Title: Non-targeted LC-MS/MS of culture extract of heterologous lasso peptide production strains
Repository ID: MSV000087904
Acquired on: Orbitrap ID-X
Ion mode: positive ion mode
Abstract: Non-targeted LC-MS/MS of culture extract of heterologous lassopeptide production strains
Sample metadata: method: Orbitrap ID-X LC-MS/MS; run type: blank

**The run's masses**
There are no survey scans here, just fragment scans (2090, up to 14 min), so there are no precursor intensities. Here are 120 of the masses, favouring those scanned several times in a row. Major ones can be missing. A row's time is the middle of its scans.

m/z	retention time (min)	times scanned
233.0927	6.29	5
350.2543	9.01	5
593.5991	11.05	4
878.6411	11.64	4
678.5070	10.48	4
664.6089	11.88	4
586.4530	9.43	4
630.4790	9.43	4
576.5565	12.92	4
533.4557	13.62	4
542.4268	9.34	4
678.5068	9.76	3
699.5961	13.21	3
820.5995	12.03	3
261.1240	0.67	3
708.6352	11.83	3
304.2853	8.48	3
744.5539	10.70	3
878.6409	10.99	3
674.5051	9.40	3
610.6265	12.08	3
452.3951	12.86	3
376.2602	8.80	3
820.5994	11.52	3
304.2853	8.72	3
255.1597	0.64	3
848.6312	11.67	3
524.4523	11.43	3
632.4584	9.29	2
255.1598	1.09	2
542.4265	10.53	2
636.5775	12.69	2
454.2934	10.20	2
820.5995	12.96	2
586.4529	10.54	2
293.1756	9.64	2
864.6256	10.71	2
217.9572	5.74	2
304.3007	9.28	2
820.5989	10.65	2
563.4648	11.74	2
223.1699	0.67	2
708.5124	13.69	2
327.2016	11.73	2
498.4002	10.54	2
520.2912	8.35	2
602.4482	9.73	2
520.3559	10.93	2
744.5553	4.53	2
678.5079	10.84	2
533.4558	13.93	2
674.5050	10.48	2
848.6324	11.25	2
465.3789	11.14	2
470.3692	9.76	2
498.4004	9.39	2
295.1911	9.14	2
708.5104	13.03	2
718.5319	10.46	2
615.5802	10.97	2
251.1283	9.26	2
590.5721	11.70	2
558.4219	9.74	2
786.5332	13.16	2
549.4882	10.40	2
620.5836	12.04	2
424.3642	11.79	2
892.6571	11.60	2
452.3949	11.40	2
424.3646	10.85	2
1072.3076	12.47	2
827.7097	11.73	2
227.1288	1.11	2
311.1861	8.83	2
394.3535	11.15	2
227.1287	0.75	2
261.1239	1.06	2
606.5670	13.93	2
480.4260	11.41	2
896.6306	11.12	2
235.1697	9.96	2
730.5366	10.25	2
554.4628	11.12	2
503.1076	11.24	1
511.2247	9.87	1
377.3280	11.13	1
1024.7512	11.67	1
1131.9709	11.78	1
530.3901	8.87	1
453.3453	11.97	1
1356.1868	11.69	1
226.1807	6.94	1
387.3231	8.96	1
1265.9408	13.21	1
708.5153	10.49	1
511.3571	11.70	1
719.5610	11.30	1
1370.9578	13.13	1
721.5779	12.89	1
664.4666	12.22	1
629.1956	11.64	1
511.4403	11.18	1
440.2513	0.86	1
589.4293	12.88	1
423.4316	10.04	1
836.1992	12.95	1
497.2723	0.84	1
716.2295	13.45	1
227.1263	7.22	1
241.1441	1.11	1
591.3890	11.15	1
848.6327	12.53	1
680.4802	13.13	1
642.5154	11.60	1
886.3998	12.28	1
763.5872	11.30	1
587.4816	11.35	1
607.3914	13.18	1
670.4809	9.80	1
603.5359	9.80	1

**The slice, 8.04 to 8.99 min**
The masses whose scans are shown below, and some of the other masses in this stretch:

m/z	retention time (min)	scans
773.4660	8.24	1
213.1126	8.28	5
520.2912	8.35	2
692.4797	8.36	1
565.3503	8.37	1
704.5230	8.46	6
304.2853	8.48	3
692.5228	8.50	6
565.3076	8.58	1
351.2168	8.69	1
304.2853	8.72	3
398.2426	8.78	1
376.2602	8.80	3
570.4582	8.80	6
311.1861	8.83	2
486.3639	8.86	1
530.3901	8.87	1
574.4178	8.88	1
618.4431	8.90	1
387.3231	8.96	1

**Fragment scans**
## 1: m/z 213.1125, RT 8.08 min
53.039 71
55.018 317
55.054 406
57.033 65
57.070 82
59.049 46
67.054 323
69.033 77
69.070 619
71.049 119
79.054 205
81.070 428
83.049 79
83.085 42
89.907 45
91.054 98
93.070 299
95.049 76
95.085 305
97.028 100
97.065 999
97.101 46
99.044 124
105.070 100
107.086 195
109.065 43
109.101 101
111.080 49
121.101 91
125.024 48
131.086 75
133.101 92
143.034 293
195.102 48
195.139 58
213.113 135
Ion formula C11H17O4+; adduct and structure open. Estimated probability 1.00.
Peaks:
53.039 C4H5+
55.018 C3H3O+
55.054 C4H7+
57.033 C3H5O+
57.070 C4H9+
59.049 C3H7O+
67.054 C5H7+
69.033 C4H5O+
69.070 C5H9+
71.049 C4H7O+
79.054 C6H7+
81.070 C6H9+
83.049 C5H7O+
83.085 C6H11+
91.054 C7H7+
93.070 C7H9+
95.049 C6H7O+
95.085 C7H11+
97.028 C5H5O2+
97.065 C6H9O+
97.101 C7H13+
99.044 C5H7O2+
105.070 C8H9+
107.086 C8H11+
109.065 C7H9O+
109.101 C8H13+
111.080 C7H11O+
121.101 C9H13+ loss of C2H4O4
125.024 C6H5O3+ loss of C5H12O
131.086 C10H11+
143.034 C6H7O4+ loss of C5H10
195.102 C11H15O3+ loss of H2O
213.113 C11H17O4+ precursor

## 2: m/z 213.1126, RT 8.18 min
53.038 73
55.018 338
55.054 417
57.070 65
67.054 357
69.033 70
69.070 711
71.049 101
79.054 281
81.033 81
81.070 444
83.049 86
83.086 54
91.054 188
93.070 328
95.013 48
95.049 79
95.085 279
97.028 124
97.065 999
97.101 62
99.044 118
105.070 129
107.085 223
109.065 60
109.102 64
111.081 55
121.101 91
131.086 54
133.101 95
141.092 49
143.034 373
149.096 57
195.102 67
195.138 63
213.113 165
Ion formula C11H17O4+; adduct and structure open. Estimated probability 1.00.
Peaks:
53.038 C4H5+
55.018 C3H3O+
55.054 C4H7+
57.070 C4H9+
67.054 C5H7+
69.033 C4H5O+
69.070 C5H9+
71.049 C4H7O+
79.054 C6H7+
81.033 C5H5O+
81.070 C6H9+
83.049 C5H7O+
83.086 C6H11+
91.054 C7H7+
93.070 C7H9+
95.013 C5H3O2+
95.049 C6H7O+
95.085 C7H11+
97.028 C5H5O2+
97.065 C6H9O+
97.101 C7H13+
99.044 C5H7O2+
105.070 C8H9+
107.085 C8H11+
109.065 C7H9O+
109.102 C8H13+
111.081 C7H11O+
121.101 C9H13+ loss of C2H4O4
131.086 C10H11+
141.092 C8H13O2+ loss of C3H4O2
143.034 C6H7O4+ loss of C5H10
149.096 C10H13O+ loss of CH2O2 + H2O
195.102 C11H15O3+ loss of H2O
213.113 C11H17O4+ precursor

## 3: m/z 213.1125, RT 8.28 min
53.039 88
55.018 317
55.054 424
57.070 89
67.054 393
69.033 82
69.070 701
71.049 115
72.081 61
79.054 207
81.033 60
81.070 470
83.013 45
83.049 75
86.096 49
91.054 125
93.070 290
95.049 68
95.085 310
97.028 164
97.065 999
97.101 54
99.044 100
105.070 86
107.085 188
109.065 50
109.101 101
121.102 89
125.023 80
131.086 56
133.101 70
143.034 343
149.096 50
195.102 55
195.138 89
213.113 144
Ion formula C11H17O4+; adduct and structure open. Estimated probability 1.00.
Peaks:
53.039 C4H5+
55.018 C3H3O+
55.054 C4H7+
57.070 C4H9+
67.054 C5H7+
69.033 C4H5O+
69.070 C5H9+
71.049 C4H7O+
79.054 C6H7+
81.033 C5H5O+
81.070 C6H9+
83.013 C4H3O2+
83.049 C5H7O+
91.054 C7H7+
93.070 C7H9+
95.049 C6H7O+
95.085 C7H11+
97.028 C5H5O2+
97.065 C6H9O+
97.101 C7H13+
99.044 C5H7O2+
105.070 C8H9+
107.085 C8H11+
109.065 C7H9O+
109.101 C8H13+
121.102 C9H13+ loss of C2H4O4
125.023 C6H5O3+ loss of C5H12O
131.086 C10H11+
143.034 C6H7O4+ loss of C5H10
149.096 C10H13O+ loss of CH2O2 + H2O
195.102 C11H15O3+ loss of H2O
213.113 C11H17O4+ precursor

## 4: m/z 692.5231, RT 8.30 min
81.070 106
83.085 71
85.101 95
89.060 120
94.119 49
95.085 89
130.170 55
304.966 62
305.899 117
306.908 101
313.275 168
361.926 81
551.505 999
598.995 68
PE 32:0, C37H74NO8P, [M+H]+; phosphatidylethanolamine by its class-specific fragments.
Peaks:
81.070 C6H9+
83.085 C6H11+
85.101 C6H13+
95.085 C7H11+
313.275 C19H37O3+
551.505 C35H67O4+

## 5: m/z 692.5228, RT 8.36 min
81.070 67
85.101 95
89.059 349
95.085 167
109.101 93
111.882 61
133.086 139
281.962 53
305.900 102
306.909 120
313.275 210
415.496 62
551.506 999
Level 3: PE 32:0 | C37H74NO8P | [M+H]+.
Peaks:
81.070 C6H9+
85.101 C6H13+
95.085 C7H11+
109.101 C8H13+
313.275 C19H37O3+
551.506 C35H67O4+

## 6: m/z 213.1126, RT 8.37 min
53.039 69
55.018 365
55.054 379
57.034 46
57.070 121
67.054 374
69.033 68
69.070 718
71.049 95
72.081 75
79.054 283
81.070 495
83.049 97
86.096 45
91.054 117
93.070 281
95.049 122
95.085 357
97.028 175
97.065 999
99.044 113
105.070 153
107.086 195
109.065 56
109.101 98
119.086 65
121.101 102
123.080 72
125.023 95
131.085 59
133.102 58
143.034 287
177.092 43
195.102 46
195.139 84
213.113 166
Ion formula C11H17O4+; adduct and structure open. Estimated probability 1.00.
Peaks:
53.039 C4H5+
55.018 C3H3O+
55.054 C4H7+
57.034 C3H5O+
57.070 C4H9+
67.054 C5H7+
69.033 C4H5O+
69.070 C5H9+
71.049 C4H7O+
79.054 C6H7+
81.070 C6H9+
83.049 C5H7O+
91.054 C7H7+
93.070 C7H9+
95.049 C6H7O+
95.085 C7H11+
97.028 C5H5O2+
97.065 C6H9O+
99.044 C5H7O2+
105.070 C8H9+
107.086 C8H11+
109.065 C7H9O+
109.101 C8H13+
119.086 C9H11+ loss of C2H6O4
121.101 C9H13+ loss of C2H4O4
123.080 C8H11O+ loss of C3H6O3
125.023 C6H5O3+ loss of C5H12O
131.085 C10H11+
143.034 C6H7O4+ loss of C5H10
195.102 C11H15O3+ loss of H2O
213.113 C11H17O4+ precursor

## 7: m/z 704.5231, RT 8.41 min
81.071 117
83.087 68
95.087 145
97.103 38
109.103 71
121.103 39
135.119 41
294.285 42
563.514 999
Ion formula C38H75NO8P+; adduct and structure open. Estimated probability 0.91. Class: Glycerophospholipids.
Peaks:
563.514 C33H72O4P+

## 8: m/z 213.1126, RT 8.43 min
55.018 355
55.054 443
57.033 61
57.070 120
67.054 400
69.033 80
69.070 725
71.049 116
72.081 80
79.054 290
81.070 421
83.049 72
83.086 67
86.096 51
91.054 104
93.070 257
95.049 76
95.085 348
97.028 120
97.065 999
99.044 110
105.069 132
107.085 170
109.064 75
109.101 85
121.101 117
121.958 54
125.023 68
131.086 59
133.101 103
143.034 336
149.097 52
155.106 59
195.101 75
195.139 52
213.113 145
Ion formula C11H17O4+; adduct and structure open. Estimated probability 1.00.
Peaks:
55.018 C3H3O+
55.054 C4H7+
57.033 C3H5O+
57.070 C4H9+
67.054 C5H7+
69.033 C4H5O+
69.070 C5H9+
71.049 C4H7O+
79.054 C6H7+
81.070 C6H9+
83.049 C5H7O+
83.086 C6H11+
91.054 C7H7+
93.070 C7H9+
95.049 C6H7O+
95.085 C7H11+
97.028 C5H5O2+
97.065 C6H9O+
99.044 C5H7O2+
105.069 C8H9+
107.085 C8H11+
109.064 C7H9O+
109.101 C8H13+
121.101 C9H13+ loss of C2H4O4
125.023 C6H5O3+ loss of C5H12O
131.086 C10H11+
143.034 C6H7O4+ loss of C5H10
149.097 C10H13O+ loss of CH2O2 + H2O
155.106 C9H15O2+ loss of C2H2O2
195.101 C11H15O3+ loss of H2O
213.113 C11H17O4+ precursor

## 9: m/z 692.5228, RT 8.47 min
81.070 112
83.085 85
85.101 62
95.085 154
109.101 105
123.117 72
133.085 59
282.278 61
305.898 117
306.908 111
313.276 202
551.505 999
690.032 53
[M+H]+ of PE 32:0, C37H74NO8P (rule-based lipid annotation).
Peaks:
81.070 C6H9+
83.085 C6H11+
85.101 C6H13+
95.085 C7H11+
109.101 C8H13+
123.117 C9H15+
282.278 C18H36NO+
313.276 C22H35N+•
551.505 C35H67O4+

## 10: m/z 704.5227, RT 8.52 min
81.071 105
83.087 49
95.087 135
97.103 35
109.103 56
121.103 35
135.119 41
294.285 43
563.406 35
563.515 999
Ion formula C38H75NO8P+; adduct and structure open. Estimated probability 0.91. Class: Glycerophospholipids.
Peaks:
563.515 C33H72O4P+

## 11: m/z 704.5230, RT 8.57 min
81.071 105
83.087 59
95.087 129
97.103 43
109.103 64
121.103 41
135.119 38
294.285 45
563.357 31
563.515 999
Ion formula C38H75NO8P+; adduct and structure open. Estimated probability 0.91. Class: Glycerophospholipids.
Peaks:
563.515 C33H72O4P+

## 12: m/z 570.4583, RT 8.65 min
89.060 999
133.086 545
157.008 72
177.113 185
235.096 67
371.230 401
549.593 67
Ion C29H64NO9+, likely [M+NH4]+ of C29H60O9; structure open. Estimated probability 0.95. Class: Organooxygen compounds.
Structure candidates for C29H60O9 [M+NH4]+, most likely first:
CCCCCCCCCCCC(C)OCCOCCOCCOCCOCCOCCOCCOCCO: 26%
CCCCCCCCCCCCCOCCOCCOCCOCCOCCOCCOCCOCCO: 14%
CCCCCCCCCCC(CC)OCCOCCOCCOCCOCCOCCOCCOCCO (in silico): 4%
CCCCCCC(CCCCCC)OCCOCCOCCOCCOCCOCCOCCOCCO (in silico): 3%
something else: 53%
Peaks:
89.060 C4H9O2+

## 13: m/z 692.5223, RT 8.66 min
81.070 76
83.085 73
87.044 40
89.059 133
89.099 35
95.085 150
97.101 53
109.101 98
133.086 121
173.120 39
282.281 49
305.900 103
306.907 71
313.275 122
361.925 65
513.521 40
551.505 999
Lipid: PE 32:0 (C37H74NO8P, [M+H]+).
Peaks:
81.070 C6H9+
83.085 C6H11+
95.085 C7H11+
97.101 C7H13+
109.101 C8H13+
313.275 C19H37O3+
513.521 C33H69O3+
551.505 C35H67O4+

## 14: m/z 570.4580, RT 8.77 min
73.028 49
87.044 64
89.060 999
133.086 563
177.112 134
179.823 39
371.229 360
Ion C29H64NO9+, likely [M+NH4]+ of C29H60O9; structure open. Estimated probability 0.96. Class: Organooxygen compounds.
Structure candidates for C29H60O9 [M+NH4]+, most likely first:
CCCCCCCCCCCC(C)OCCOCCOCCOCCOCCOCCOCCOCCO: 26%
CCCCCCCCCCCCCOCCOCCOCCOCCOCCOCCOCCOCCO: 14%
CCCCCCCCCCC(CC)OCCOCCOCCOCCOCCOCCOCCOCCO (in silico): 4%
CCCCCCC(CCCCCC)OCCOCCOCCOCCOCCOCCOCCOCCO (in silico): 3%
something else: 53%
Peaks:
73.028 C3H5O2+
87.044 C4H7O2+
89.060 C4H9O2+
371.229 C16H35O9+

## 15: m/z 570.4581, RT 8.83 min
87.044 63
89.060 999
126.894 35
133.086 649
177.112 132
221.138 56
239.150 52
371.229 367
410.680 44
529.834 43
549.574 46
Ion C29H64NO9+, likely [M+NH4]+ of C29H60O9; structure open. Estimated probability 0.95. Class: Organooxygen compounds.
Structure candidates for C29H60O9 [M+NH4]+, most likely first:
CCCCCCCCCCCC(C)OCCOCCOCCOCCOCCOCCOCCOCCO: 26%
CCCCCCCCCCCCCOCCOCCOCCOCCOCCOCCOCCOCCO: 14%
CCCCCCCCCCC(CC)OCCOCCOCCOCCOCCOCCOCCOCCO (in silico): 4%
CCCCCCC(CCCCCC)OCCOCCOCCOCCOCCOCCOCCOCCO (in silico): 3%
something else: 53%
Peaks:
87.044 C4H7O2+
89.060 C4H9O2+
221.138 C10H21O5+
239.150 C10H23O6+
371.229 C16H35O9+

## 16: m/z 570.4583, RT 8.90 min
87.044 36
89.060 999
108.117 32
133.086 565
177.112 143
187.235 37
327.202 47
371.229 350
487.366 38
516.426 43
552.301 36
Ion C29H64NO9+, likely [M+NH4]+ of C29H60O9; structure open. Estimated probability 0.95. Class: Organooxygen compounds.
Structure candidates for C29H60O9 [M+NH4]+, most likely first:
CCCCCCCCCCCC(C)OCCOCCOCCOCCOCCOCCOCCOCCO: 26%
CCCCCCCCCCCCCOCCOCCOCCOCCOCCOCCOCCOCCO: 14%
CCCCCCCCCCC(CC)OCCOCCOCCOCCOCCOCCOCCOCCO (in silico): 4%
CCCCCCC(CCCCCC)OCCOCCOCCOCCOCCOCCOCCOCCO (in silico): 3%
something else: 53%
Peaks:
89.060 C4H9O2+
327.202 C14H31O8+
371.229 C16H35O9+
516.426 C29H58NO6+ loss of 3 H2O

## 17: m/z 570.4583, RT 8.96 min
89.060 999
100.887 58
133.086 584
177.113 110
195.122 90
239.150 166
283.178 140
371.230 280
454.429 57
Ion C29H64NO9+, likely [M+NH4]+ of C29H60O9; structure open. Estimated probability 0.94. Class: Organooxygen compounds.
Structure candidates for C29H60O9 [M+NH4]+, most likely first:
CCCCCCCCCCCC(C)OCCOCCOCCOCCOCCOCCOCCOCCO: 26%
CCCCCCCCCCCCCOCCOCCOCCOCCOCCOCCOCCOCCO: 14%
CCCCCCCCCCC(CC)OCCOCCOCCOCCOCCOCCOCCOCCO (in silico): 4%
CCCCCCC(CCCCCC)OCCOCCOCCOCCOCCOCCOCCOCCO (in silico): 3%
something else: 53%
Peaks:
89.060 C4H9O2+
195.122 C8H19O5+
239.150 C10H23O6+
283.178 C15H25NO4+•

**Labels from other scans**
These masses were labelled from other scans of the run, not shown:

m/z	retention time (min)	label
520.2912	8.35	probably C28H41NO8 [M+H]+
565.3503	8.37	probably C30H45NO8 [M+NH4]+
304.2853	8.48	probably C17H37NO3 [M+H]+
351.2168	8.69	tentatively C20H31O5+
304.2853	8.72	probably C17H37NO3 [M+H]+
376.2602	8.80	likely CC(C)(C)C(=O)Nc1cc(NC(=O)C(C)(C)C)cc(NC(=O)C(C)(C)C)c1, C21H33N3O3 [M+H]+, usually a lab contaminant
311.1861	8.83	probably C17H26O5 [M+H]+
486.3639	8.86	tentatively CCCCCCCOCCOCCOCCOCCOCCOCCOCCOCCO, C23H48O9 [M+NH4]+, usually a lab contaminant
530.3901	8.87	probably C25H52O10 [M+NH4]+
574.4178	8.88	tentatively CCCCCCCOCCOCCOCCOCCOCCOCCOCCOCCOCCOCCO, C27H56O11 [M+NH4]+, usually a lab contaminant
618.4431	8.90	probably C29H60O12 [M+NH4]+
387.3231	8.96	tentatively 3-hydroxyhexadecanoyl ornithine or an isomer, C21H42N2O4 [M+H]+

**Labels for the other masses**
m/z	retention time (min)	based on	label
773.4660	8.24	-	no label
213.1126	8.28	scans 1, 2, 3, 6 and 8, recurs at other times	C11H17O4+ (perhaps background, or a peak's tail)
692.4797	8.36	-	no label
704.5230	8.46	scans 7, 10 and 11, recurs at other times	C38H75NO8P+ (perhaps background, or a peak's tail)
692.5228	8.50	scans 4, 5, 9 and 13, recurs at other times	PE 32:0, C37H74NO8P [M+H]+ (perhaps background, or a peak's tail)
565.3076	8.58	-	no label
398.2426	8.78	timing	probably [M+Na]+ of the molecule that gives 376.2602 (C21H33N3O3), usually a lab contaminant
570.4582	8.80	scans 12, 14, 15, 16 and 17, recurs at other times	probably C29H60O9 [M+NH4]+ (perhaps background, or a peak's tail)

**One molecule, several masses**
- At 8.80 min, 2 masses probably come from one molecule, likely CC(C)(C)C(=O)Nc1cc(NC(=O)C(C)(C)C)cc(NC(=O)C(C)(C)C)c1 (C21H33N3O3), usually a lab contaminant: 376.2602 [M+H]+ and 398.2426 [M+Na]+.